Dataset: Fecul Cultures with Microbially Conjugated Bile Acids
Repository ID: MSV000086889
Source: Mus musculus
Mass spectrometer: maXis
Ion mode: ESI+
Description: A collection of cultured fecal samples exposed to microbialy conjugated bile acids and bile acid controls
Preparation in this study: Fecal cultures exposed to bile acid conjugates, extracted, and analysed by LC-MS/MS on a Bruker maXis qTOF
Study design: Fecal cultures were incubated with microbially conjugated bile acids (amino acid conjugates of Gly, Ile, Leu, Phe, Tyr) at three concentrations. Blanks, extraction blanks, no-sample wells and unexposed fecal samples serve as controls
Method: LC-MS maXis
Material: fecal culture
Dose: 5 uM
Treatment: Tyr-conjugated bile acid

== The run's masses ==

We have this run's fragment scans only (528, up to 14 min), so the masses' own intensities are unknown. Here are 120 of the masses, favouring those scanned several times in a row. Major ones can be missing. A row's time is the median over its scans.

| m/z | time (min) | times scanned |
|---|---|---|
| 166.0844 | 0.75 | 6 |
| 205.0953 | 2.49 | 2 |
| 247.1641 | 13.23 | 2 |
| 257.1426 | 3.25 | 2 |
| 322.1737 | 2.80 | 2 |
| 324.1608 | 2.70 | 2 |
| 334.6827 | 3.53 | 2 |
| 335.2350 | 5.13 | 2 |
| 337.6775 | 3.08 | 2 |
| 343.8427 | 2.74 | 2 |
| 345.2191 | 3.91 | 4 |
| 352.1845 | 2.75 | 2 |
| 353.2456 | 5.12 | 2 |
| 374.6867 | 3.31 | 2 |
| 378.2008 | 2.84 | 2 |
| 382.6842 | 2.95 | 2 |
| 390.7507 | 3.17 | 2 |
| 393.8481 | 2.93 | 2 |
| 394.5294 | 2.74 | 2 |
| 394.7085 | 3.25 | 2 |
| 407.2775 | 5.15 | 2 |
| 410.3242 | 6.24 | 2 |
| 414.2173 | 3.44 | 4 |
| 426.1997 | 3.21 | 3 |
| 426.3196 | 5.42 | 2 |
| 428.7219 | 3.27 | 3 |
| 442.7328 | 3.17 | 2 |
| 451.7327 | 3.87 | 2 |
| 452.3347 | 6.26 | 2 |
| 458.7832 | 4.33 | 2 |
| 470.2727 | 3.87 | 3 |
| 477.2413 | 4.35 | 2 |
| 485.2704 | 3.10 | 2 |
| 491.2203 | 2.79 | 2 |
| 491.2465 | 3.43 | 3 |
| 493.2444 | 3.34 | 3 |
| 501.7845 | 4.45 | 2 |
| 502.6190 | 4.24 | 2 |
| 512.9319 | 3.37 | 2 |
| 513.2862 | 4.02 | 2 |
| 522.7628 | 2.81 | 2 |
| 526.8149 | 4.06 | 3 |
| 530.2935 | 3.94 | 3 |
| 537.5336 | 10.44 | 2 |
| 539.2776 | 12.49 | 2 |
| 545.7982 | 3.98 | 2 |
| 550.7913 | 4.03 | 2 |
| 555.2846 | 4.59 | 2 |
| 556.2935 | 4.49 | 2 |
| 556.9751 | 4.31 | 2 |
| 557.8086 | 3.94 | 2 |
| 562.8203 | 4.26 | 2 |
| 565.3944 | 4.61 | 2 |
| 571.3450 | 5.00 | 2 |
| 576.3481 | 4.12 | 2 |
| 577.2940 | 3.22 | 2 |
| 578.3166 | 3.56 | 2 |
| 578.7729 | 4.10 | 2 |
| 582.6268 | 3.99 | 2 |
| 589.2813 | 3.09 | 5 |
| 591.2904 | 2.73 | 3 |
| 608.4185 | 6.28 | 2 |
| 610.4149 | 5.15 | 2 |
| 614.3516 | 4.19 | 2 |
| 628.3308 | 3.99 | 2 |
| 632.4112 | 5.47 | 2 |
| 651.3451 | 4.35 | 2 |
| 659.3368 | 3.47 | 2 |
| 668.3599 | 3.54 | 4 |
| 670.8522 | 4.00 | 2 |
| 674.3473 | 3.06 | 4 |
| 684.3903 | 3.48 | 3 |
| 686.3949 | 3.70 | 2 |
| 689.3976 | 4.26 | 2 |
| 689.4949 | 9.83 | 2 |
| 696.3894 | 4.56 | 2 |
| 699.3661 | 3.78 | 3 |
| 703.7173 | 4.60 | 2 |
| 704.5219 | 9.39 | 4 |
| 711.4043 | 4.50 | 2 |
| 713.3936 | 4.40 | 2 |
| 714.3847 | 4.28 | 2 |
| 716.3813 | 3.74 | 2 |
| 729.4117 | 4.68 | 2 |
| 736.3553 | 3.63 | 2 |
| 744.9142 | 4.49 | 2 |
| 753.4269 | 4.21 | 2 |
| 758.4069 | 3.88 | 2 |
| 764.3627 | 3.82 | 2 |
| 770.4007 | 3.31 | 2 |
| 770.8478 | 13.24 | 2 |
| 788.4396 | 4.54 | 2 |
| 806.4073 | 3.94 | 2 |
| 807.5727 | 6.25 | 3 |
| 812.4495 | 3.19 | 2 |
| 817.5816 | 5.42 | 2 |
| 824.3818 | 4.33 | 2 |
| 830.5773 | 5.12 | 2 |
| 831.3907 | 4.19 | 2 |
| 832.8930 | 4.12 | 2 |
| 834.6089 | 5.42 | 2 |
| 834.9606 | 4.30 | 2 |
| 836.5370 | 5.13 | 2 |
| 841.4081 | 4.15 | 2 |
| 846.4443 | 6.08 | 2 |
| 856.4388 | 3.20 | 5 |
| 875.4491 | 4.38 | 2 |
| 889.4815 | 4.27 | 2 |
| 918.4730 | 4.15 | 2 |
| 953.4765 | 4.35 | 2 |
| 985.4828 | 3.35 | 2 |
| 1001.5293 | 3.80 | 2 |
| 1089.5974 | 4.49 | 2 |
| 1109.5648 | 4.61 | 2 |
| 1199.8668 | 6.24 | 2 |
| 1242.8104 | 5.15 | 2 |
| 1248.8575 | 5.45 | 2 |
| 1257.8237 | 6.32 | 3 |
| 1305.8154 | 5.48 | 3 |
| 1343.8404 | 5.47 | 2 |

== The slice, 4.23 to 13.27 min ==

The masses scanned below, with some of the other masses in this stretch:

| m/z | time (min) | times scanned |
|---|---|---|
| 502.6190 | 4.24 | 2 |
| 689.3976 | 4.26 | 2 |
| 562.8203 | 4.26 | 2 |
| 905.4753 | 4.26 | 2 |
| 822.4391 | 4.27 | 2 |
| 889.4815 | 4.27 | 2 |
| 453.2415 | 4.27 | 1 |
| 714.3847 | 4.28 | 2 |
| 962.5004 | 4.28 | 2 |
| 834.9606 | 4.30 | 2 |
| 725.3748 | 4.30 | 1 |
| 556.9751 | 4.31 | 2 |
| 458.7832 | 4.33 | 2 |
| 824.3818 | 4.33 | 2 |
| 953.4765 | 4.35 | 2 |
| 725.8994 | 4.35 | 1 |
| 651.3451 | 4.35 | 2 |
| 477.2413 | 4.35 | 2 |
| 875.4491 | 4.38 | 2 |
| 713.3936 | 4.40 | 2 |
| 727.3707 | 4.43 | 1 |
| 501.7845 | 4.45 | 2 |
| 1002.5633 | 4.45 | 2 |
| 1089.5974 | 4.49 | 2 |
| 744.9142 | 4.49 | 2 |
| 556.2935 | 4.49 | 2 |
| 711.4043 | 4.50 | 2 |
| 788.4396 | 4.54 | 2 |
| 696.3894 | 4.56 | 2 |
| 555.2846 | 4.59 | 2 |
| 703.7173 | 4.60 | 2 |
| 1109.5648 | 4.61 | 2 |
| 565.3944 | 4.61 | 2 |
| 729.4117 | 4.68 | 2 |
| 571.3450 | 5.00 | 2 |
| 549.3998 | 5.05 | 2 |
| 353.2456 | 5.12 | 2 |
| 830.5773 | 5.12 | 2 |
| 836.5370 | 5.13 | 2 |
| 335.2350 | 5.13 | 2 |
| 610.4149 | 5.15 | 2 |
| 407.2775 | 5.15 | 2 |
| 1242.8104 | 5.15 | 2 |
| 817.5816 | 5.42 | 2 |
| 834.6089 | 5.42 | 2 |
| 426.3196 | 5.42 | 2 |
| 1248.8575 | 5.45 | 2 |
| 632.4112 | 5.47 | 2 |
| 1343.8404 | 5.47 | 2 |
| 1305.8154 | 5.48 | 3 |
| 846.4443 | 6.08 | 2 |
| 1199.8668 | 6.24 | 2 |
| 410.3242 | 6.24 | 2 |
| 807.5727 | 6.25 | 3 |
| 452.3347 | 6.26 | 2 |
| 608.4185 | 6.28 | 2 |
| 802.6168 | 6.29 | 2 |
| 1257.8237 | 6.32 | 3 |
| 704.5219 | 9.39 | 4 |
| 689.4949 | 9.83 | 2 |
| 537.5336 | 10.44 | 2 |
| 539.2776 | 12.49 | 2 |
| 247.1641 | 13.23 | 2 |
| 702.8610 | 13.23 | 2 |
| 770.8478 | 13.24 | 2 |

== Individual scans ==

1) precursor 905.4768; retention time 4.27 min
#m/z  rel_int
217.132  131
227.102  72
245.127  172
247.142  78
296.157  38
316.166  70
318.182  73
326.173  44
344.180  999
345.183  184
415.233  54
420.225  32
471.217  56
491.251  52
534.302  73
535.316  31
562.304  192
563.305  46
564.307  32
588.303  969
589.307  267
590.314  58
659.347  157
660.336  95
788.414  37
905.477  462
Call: Fragments: 247.142 C14H19N2O2+, 217.132 C13H17N2O+. Tentatively CC(NC(=O)C(NC(=O)C(N)Cc1ccccc1)C(C)C)C(=O)N1CCCC1C(=O)NC(Cc1ccccc1)C(=O)N1CCCC1C(=O)NC(CCC(=O)O)C(=O)NC(C(=O)O)C(C)C or a related isomer (C46H64N8O11, [M+H]+). Class: Carboxylic acids and derivatives.

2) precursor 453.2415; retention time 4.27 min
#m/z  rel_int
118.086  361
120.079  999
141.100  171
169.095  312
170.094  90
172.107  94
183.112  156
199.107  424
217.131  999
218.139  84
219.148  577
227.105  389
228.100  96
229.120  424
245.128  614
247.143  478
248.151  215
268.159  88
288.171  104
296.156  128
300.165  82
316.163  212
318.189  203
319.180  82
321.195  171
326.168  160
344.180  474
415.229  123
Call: Losses from the precursor: C5H8O4 to 321.195. By mass alone: 118.086 C5H12NO2+.

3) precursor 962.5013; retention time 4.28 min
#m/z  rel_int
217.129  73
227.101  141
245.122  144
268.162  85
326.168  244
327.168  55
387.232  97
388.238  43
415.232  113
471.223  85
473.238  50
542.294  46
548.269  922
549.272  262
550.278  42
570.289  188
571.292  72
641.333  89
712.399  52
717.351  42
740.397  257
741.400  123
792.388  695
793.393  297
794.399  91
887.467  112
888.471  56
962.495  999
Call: Losses from the precursor: C2H5NO2 to 887.467. Ion C48H68N9O12+, likely [M+H]+ of C48H67N9O12; structure open. Class: Carboxylic acids and derivatives.
Possible structures for C48H67N9O12 [M+H]+ (probability):
- 0.14 CC(NC(=O)C(N)C(C)C)C(=O)N1CCCC1C(=O)NC(Cc1ccccc1)C(=O)N1CCCC1C(=O)NC(CCC(=O)O)C(=O)NC(C(=O)NC(Cc1ccccc1)C(=O)NCC(=O)O)C(C)C (in silico)
- 0.86 none of these

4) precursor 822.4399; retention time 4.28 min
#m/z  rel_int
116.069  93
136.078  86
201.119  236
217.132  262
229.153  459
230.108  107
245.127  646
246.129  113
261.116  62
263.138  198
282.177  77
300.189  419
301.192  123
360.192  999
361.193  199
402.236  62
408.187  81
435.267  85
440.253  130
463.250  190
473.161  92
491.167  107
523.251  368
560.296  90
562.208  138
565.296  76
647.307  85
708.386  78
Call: Ion C42H60N7O10+, likely [M+H]+ of C42H59N7O10; structure open. This scan alone may not settle the call.
Possible structures for C42H59N7O10 [M+H]+ (probability):
- 0.09 CC(C)CC(NC(=O)C(N)CO)C(=O)NC(C(=O)NC(Cc1ccc(O)cc1)C(=O)N1CCCC1C(=O)NC(Cc1ccccc1)C(=O)N1CCCC1C(=O)O)C(C)C (in silico)
- 0.03 CCC(C)C(NC(=O)C(N)CO)C(=O)NC(C(=O)NC(Cc1ccc(O)cc1)C(=O)N1CCCC1C(=O)NC(Cc1ccccc1)C(=O)N1CCCC1C(=O)O)C(C)C (in silico)
- 0.88 none of these

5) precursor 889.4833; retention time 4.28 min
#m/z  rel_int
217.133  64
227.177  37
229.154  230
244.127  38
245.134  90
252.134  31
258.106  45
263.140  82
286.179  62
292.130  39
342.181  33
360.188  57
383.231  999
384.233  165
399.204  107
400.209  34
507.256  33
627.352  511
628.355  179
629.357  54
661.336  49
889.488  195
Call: Assigned ions: 263.140 C19H19O+, 217.133 C13H17N2O+. Ion C46H65N8O10+, likely [M+H]+ of C46H64N8O10; structure open.
Possible structures for C46H64N8O10 [M+H]+ (probability):
- 0.17 CCC(C)C(NC(=O)C1CCCN1C(=O)CNC(=O)C1CCCN1C(=O)C(Cc1ccccc1)NC(=O)C1CCCN1C(=O)C(Cc1ccc(O)cc1)NC(=O)C(N)C(C)C)C(=O)O
- 0.83 none of these

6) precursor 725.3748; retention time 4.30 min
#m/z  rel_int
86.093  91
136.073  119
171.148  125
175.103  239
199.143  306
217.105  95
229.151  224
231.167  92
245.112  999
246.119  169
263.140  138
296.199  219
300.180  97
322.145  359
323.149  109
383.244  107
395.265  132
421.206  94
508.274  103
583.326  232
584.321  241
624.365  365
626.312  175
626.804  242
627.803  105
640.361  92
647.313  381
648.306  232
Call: Not annotated.

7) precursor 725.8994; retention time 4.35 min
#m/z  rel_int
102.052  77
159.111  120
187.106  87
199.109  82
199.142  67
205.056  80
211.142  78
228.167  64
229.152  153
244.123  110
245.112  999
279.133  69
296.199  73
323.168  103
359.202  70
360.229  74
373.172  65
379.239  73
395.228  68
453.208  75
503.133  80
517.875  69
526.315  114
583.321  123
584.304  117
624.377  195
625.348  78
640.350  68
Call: By mass alone: 102.052 C4H8NO2+.

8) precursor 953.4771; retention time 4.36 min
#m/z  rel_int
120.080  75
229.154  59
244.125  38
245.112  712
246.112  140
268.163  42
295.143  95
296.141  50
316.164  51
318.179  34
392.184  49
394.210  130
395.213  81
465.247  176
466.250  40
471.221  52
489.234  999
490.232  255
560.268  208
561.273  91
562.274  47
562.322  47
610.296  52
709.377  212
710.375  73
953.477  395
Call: Assigned ions: 268.163 C13H22N3O3+, 120.080 C8H10N+. Best ion formula, uncertain: C50H65N8O11+.
Possible structures for C50H64N8O11 [M+H]+ (probability):
- 0.12 CC(NC(=O)C(NC(=O)C(Cc1ccccc1)NC(=O)C(N)Cc1ccccc1)C(C)C)C(=O)N1CCCC1C(=O)NC(Cc1ccccc1)C(=O)N1CCCC1C(=O)NC(CCC(=O)O)C(=O)O (in silico)
- 0.88 none of these

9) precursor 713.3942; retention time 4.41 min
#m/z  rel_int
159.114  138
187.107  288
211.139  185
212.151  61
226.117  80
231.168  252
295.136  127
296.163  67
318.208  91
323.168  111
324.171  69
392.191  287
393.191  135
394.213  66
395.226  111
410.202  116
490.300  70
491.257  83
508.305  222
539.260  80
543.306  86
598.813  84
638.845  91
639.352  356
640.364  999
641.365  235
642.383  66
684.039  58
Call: Unknown.

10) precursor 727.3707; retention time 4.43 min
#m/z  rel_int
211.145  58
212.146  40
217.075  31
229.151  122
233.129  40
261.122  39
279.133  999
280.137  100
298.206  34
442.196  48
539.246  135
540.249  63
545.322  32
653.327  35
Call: No confident match or formula.

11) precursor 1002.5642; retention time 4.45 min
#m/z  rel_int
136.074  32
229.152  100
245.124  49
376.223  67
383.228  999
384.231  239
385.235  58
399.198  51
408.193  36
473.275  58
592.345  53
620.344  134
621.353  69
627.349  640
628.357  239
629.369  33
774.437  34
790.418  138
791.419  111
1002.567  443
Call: Ion C52H76N9O11+, likely [M+H]+ of C52H75N9O11; structure open.

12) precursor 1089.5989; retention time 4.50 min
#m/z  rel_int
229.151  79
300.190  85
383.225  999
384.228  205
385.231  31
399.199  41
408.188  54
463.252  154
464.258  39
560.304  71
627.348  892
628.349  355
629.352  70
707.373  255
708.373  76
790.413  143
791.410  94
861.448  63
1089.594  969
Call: Tentatively CCC(C)C(NC(=O)C1CCCN1C(=O)CNC(=O)C1CCCN1C(=O)C(Cc1ccccc1)NC(=O)C1CCCN1C(=O)C(Cc1ccc(O)cc1)NC(=O)C(NC(=O)C(CC(C)C)NC(=O)C(N)CO)C(C)C)C(=O)O or a related isomer (C55H80N10O13, [M+H]+). Class: Polypeptides.

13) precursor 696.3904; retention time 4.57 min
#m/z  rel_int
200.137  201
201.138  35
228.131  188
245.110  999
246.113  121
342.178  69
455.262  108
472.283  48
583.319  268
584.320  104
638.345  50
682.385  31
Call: No annotation.

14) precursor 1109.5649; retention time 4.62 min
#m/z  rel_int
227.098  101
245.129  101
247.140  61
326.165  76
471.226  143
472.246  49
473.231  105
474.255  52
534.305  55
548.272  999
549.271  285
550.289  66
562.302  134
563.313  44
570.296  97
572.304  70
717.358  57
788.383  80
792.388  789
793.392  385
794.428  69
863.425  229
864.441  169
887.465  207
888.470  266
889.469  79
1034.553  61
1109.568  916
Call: Best ion formula, uncertain: C57H77N10O13+.
Possible structures for C57H76N10O13 [M+H]+ (probability):
- 0.14 CC(NC(=O)C(NC(=O)C(N)Cc1ccccc1)C(C)C)C(=O)N1CCCC1C(=O)NC(Cc1ccccc1)C(=O)N1CCCC1C(=O)NC(CCC(=O)O)C(=O)NC(C(=O)NC(Cc1ccccc1)C(=O)NCC(=O)O)C(C)C
- 0.86 none of these

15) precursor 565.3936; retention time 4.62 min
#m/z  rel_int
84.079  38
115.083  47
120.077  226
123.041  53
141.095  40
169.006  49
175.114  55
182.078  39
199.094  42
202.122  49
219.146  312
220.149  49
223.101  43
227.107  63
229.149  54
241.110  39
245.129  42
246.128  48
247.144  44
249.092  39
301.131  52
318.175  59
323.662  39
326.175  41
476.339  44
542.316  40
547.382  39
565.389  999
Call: Losses from the precursor: H2O to 547.382. By mass alone: 84.079 C5H10N+.

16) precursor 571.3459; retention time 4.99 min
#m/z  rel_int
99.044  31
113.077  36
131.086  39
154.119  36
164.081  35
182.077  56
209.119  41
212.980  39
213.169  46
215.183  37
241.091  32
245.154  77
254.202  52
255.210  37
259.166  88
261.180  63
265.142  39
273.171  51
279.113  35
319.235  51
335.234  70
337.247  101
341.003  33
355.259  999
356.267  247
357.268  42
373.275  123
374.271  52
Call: Peaks explained: 261.180 C17H25O2+, 259.166 C17H23O2+. Ion C30H51O10+, likely [M+H]+ of C30H50O10; structure open. Some main peaks are unassigned, so the spectrum may be mixed.

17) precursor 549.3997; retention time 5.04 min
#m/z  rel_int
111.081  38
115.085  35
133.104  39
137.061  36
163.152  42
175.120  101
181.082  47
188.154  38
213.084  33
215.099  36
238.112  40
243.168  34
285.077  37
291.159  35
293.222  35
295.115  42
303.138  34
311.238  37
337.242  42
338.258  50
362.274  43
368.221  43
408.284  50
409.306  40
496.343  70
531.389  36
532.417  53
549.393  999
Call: Losses from the precursor: H2O to 531.389. Likely Arg-UDCA, CC(CCC(=O)NC(CCCNC(=N)N)C(=O)O)C1CCC2C3C(O)CC4CC(O)CCC4(C)C3CCC12C or a close isomer (C30H52N4O5, [M+H]+). Class: Steroids and steroid derivatives. This scan alone may not settle the call.
Possible structures for C30H52N4O5 [M+H]+ (probability):
- 0.09 Arg-UDCA, CC(CCC(=O)NC(CCCNC(=N)N)C(=O)O)C1CCC2C3C(O)CC4CC(O)CCC4(C)C3CCC12C
- 0.04 Arg-DCA, CC(CCC(=O)NC(CCCNC(=N)N)C(=O)O)C1CCC2C3CCC4CC(O)CCC4(C)C3CC(O)C12C
- 0.87 none of these

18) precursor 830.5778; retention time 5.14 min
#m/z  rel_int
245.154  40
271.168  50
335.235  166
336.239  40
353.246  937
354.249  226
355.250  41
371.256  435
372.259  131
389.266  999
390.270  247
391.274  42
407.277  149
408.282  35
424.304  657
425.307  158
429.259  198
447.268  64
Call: Likely 3-alpha-7-beta-12-keto, CC(CCC(=O)O)C1CCC2C3C(O)CC4CC(O)CCC4(C)C3CC(=O)C12C (C24H38O5, [2M+NH4]+). Class: Steroids and steroid derivatives. This ion alone may not settle the call.

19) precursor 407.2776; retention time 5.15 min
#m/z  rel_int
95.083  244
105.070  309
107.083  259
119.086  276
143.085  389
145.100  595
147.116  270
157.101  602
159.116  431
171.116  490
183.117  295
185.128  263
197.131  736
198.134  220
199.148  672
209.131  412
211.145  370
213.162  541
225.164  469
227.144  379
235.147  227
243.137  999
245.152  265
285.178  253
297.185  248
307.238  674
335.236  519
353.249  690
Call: Elutes with scan 18, and the two masses fit one molecule, C24H38O5, as [2M+NH4]+ there and [M+H]+ here. Fragment formulas: 307.238 C23H31+, 199.148 C15H19+, 197.131 C15H17+, 157.101 C12H13+. Likely 3-alpha-7-beta-12-keto, CC(CCC(=O)O)C1CCC2C3C(O)CC4CC(O)CCC4(C)C3CC(=O)C12C (C24H38O5, [M+H]+). Class: Steroids and steroid derivatives.
Possible structures for C24H38O5 [M+H]+ (probability):
- 0.77 3-alpha-7-beta-12-keto, CC(CCC(=O)O)C1CCC2C3C(O)CC4CC(O)CCC4(C)C3CC(=O)C12C
- 0.03 CC(CCC(=O)O)C1CC(=O)C2C3CCC4CC(O)CCC4(C)C3CC(O)C12C
- 0.20 none of these

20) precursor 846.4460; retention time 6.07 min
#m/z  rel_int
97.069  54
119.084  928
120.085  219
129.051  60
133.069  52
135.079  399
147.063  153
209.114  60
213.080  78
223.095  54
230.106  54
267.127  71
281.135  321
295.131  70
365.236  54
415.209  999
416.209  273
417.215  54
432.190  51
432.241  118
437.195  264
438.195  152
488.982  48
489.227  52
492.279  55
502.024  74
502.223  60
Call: Best ion formula, uncertain: C48H64NO12+. This ion alone may not settle the call.

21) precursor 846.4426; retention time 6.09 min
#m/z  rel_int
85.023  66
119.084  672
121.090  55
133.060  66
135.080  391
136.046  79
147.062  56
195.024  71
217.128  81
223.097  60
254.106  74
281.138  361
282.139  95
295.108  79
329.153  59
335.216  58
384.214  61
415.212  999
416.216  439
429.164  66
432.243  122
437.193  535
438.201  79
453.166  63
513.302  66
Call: Best ion formula, uncertain: C48H64NO12+. This ion alone may not settle the call.

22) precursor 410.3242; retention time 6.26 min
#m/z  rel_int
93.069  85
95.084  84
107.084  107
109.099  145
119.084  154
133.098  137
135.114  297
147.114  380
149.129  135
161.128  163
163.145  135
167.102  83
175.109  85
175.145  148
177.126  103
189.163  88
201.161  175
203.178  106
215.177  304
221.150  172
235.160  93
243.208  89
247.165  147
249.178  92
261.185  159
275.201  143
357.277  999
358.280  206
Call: Likely Deoxycholic acid, CC(CCC(=O)O)C1CCC2C3CCC4CC(O)CCC4(C)C3CC(O)C12C or a close isomer (C24H40O4, [M+NH4]+). Class: Steroids and steroid derivatives.
Possible structures for C24H40O4 [M+NH4]+ (probability):
- 0.40 Deoxycholic acid, CC(CCC(=O)O)C1CCC2C3CCC4CC(O)CCC4(C)C3CC(O)C12C
- 0.08 Hyodeoxycholic acid, CC(CCC(=O)O)C1CCC2C3CC(O)C4CC(O)CCC4(C)C3CCC12C
- 0.08 ChenoDeoxyCholic acid, CC(CCC(=O)O)C1CCC2C3C(O)CC4CC(O)CCC4(C)C3CCC12C
- 0.04 CC(CCC(=O)O)C1CCC2C3CCC4CC(O)CCC4(C)C3C(O)CC12C
- 0.04 11beta,12beta-Dihydroxy-5beta-cholan-24-oic Acid, CC(CCC(=O)O)C1CCC2C3CCC4CCCCC4(C)C3C(O)C(O)C12C
- 0.36 none of these

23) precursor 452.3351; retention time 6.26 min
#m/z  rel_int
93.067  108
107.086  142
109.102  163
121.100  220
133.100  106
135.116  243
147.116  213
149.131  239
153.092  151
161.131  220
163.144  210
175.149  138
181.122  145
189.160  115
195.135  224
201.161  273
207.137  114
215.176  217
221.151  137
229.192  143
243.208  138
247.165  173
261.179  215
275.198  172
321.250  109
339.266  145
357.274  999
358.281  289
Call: Assigned product ions: 357.274 C24H37O2+, 201.161 C15H21+. Ion C26H46NO5+, likely [M+NH4]+ of C26H42O5; structure open. Class: Steroids and steroid derivatives.
Possible structures for C26H42O5 [M+NH4]+ (probability):
- 0.21 CC(=O)OC1CCC2(C)C(CCC3C2CC(O)C2(C)C(C(C)CCC(=O)O)CCC32)C1
- 0.08 CC(=O)OC1CC2CC(O)CCC2(C)C2CCC3(C)C(C(C)CCC(=O)O)CCC3C12
- 0.08 CC(=O)OC1CC2C(CCC3CC(O)CCC32C)C2CCC(C(C)CCC(=O)O)C12C
- 0.07 CC(=O)OC1CCC2(C)C(C1)CC(O)C1C2CCC2(C)C(C(C)CCC(=O)O)CCC12
- 0.04 CC(=O)OC1CCC2(C)C3CCC4(C)C(C(C)CCC(=O)O)CCC4C3CCC2(O)C1
- 0.52 none of these

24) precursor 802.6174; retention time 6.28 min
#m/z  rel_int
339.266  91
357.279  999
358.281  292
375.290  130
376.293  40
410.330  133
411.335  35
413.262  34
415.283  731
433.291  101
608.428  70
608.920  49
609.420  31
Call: Elutes with scan 22, and the two masses fit one molecule, C24H40O4, as [M+NH4]+ there and [2M+NH4]+ here. Tentatively Deoxycholic acid, CC(CCC(=O)O)C1CCC2C3CCC4CC(O)CCC4(C)C3CC(O)C12C or a related isomer (C24H40O4, [2M+NH4]+). This ion alone may not settle the call.

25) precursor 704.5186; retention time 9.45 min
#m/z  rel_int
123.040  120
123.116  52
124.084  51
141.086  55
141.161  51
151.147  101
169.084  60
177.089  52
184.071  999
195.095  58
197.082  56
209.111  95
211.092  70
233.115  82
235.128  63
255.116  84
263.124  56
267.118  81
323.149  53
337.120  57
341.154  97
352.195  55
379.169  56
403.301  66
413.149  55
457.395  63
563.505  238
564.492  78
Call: Assigned ions: 563.505 C33H72O4P+, 184.071 C5H15NO4P+, 151.147 C11H19+. Best ion formula, uncertain: C38H75NO8P+. Class: Glycerophospholipids.

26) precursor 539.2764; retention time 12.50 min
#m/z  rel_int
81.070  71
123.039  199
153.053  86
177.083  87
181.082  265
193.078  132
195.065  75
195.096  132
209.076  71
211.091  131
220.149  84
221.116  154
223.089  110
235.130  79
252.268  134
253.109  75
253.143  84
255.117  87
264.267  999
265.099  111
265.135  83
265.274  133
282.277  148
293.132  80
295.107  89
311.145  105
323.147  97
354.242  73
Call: By mass alone: 81.070 C6H9+. Tentative formulas, best first: C27H43N2O7S+ 0.16.

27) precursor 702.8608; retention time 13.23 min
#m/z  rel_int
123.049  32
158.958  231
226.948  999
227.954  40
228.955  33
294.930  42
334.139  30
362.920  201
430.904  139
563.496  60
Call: Reads as salt cluster ion. This scan alone may not settle the call.

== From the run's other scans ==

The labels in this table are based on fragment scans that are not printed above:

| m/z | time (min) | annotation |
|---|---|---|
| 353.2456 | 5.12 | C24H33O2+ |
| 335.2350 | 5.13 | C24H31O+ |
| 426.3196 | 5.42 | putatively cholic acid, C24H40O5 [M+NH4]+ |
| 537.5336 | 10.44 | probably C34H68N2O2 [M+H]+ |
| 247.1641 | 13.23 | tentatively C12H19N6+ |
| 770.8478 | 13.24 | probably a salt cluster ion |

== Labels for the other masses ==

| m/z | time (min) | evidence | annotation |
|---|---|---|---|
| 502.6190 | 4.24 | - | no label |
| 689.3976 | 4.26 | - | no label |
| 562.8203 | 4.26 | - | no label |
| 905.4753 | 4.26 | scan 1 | tentatively CC(NC(=O)C(NC(=O)C(N)Cc1ccccc1)C(C)C)C(=O)N1CCCC1C(=O)NC(Cc1ccccc1)C(=O)N1CCCC1C(=O)NC(CCC(=O)O)C(=O)NC(C(=O)O)C(C)C or an isomer, C46H64N8O11 [M+H]+ |
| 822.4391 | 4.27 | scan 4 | probably C42H59N7O10 [M+H]+ |
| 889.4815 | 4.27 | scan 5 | probably C46H64N8O10 [M+H]+ |
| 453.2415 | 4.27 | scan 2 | no label |
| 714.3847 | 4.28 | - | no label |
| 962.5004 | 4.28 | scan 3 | probably C48H67N9O12 [M+H]+ |
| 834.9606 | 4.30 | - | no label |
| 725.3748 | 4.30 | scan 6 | no label |
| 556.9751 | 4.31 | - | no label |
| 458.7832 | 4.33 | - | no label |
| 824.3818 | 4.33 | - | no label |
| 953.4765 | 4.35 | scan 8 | tentatively C50H65N8O11+ |
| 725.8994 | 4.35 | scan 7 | no label |
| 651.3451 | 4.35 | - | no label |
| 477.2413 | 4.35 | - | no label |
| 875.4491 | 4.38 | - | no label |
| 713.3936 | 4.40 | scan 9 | no label |
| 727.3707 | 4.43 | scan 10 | no label |
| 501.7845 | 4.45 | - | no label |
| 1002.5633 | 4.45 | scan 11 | probably C52H75N9O11 [M+H]+ |
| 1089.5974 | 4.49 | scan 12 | tentatively CCC(C)C(NC(=O)C1CCCN1C(=O)CNC(=O)C1CCCN1C(=O)C(Cc1ccccc1)NC(=O)C1CCCN1C(=O)C(Cc1ccc(O)cc1)NC(=O)C(NC(=O)C(CC(C)C)NC(=O)C(N)CO)C(C)C)C(=O)O or an isomer, C55H80N10O13 [M+H]+ |
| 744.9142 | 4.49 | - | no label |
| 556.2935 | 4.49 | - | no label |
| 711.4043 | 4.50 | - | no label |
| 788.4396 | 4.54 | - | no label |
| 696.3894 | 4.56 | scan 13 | no label |
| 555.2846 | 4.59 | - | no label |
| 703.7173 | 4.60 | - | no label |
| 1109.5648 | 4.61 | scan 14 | tentatively C57H77N10O13+ |
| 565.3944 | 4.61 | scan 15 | no label |
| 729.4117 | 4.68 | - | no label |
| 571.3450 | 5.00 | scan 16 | probably C30H50O10 [M+H]+ (the spectrum may be mixed) |
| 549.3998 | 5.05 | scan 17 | likely Arg-UDCA or an isomer, C30H52N4O5 [M+H]+ |
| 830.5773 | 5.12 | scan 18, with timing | probably [2M+NH4]+ of the molecule that gives 407.2775 (likely 3-alpha-7-beta-12-keto) |
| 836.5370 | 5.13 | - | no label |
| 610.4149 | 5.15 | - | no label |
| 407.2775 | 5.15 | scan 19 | likely 3-alpha-7-beta-12-keto, C24H38O5 [M+H]+ |
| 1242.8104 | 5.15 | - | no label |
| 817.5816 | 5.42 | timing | probably [2M+H]+ of the molecule that gives 426.3196 (putatively cholic acid) |
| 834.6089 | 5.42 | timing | probably [2M+NH4]+ of the molecule that gives 426.3196 (putatively cholic acid) |
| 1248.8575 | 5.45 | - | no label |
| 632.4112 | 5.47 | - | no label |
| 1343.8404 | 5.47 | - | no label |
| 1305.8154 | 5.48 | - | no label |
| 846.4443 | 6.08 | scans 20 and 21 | tentatively C48H64NO12+ |
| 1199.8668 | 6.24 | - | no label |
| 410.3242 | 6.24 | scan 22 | likely Deoxycholic acid or an isomer, C24H40O4 [M+NH4]+ |
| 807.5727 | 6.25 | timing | probably [2M+Na]+ of the molecule that gives 410.3242 (likely Deoxycholic acid or an isomer) |
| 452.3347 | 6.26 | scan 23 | probably C26H42O5 [M+NH4]+ |
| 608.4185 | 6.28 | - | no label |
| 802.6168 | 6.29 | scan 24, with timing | probably [2M+NH4]+ of the molecule that gives 410.3242 (likely Deoxycholic acid or an isomer) |
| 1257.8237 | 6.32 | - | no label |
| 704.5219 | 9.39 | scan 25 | tentatively C38H75NO8P+ |
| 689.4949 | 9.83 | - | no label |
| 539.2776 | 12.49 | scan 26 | no label |
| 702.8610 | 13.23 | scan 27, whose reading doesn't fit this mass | no label |

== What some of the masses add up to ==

- At 5.15 min, 2 masses probably come from one molecule, likely 3-alpha-7-beta-12-keto (C24H38O5): 407.2775 [M+H]+ and 830.5773 [2M+NH4]+.
- At 5.42 min, 3 masses probably come from one molecule, putatively cholic acid (C24H40O5): 426.3196 [M+NH4]+, 817.5816 [2M+H]+ and 834.6089 [2M+NH4]+.
- At 6.24 min, 3 masses probably come from one molecule, likely Deoxycholic acid or an isomer (C24H40O4): 410.3242 [M+NH4]+, 807.5727 [2M+Na]+ and 802.6168 [2M+NH4]+.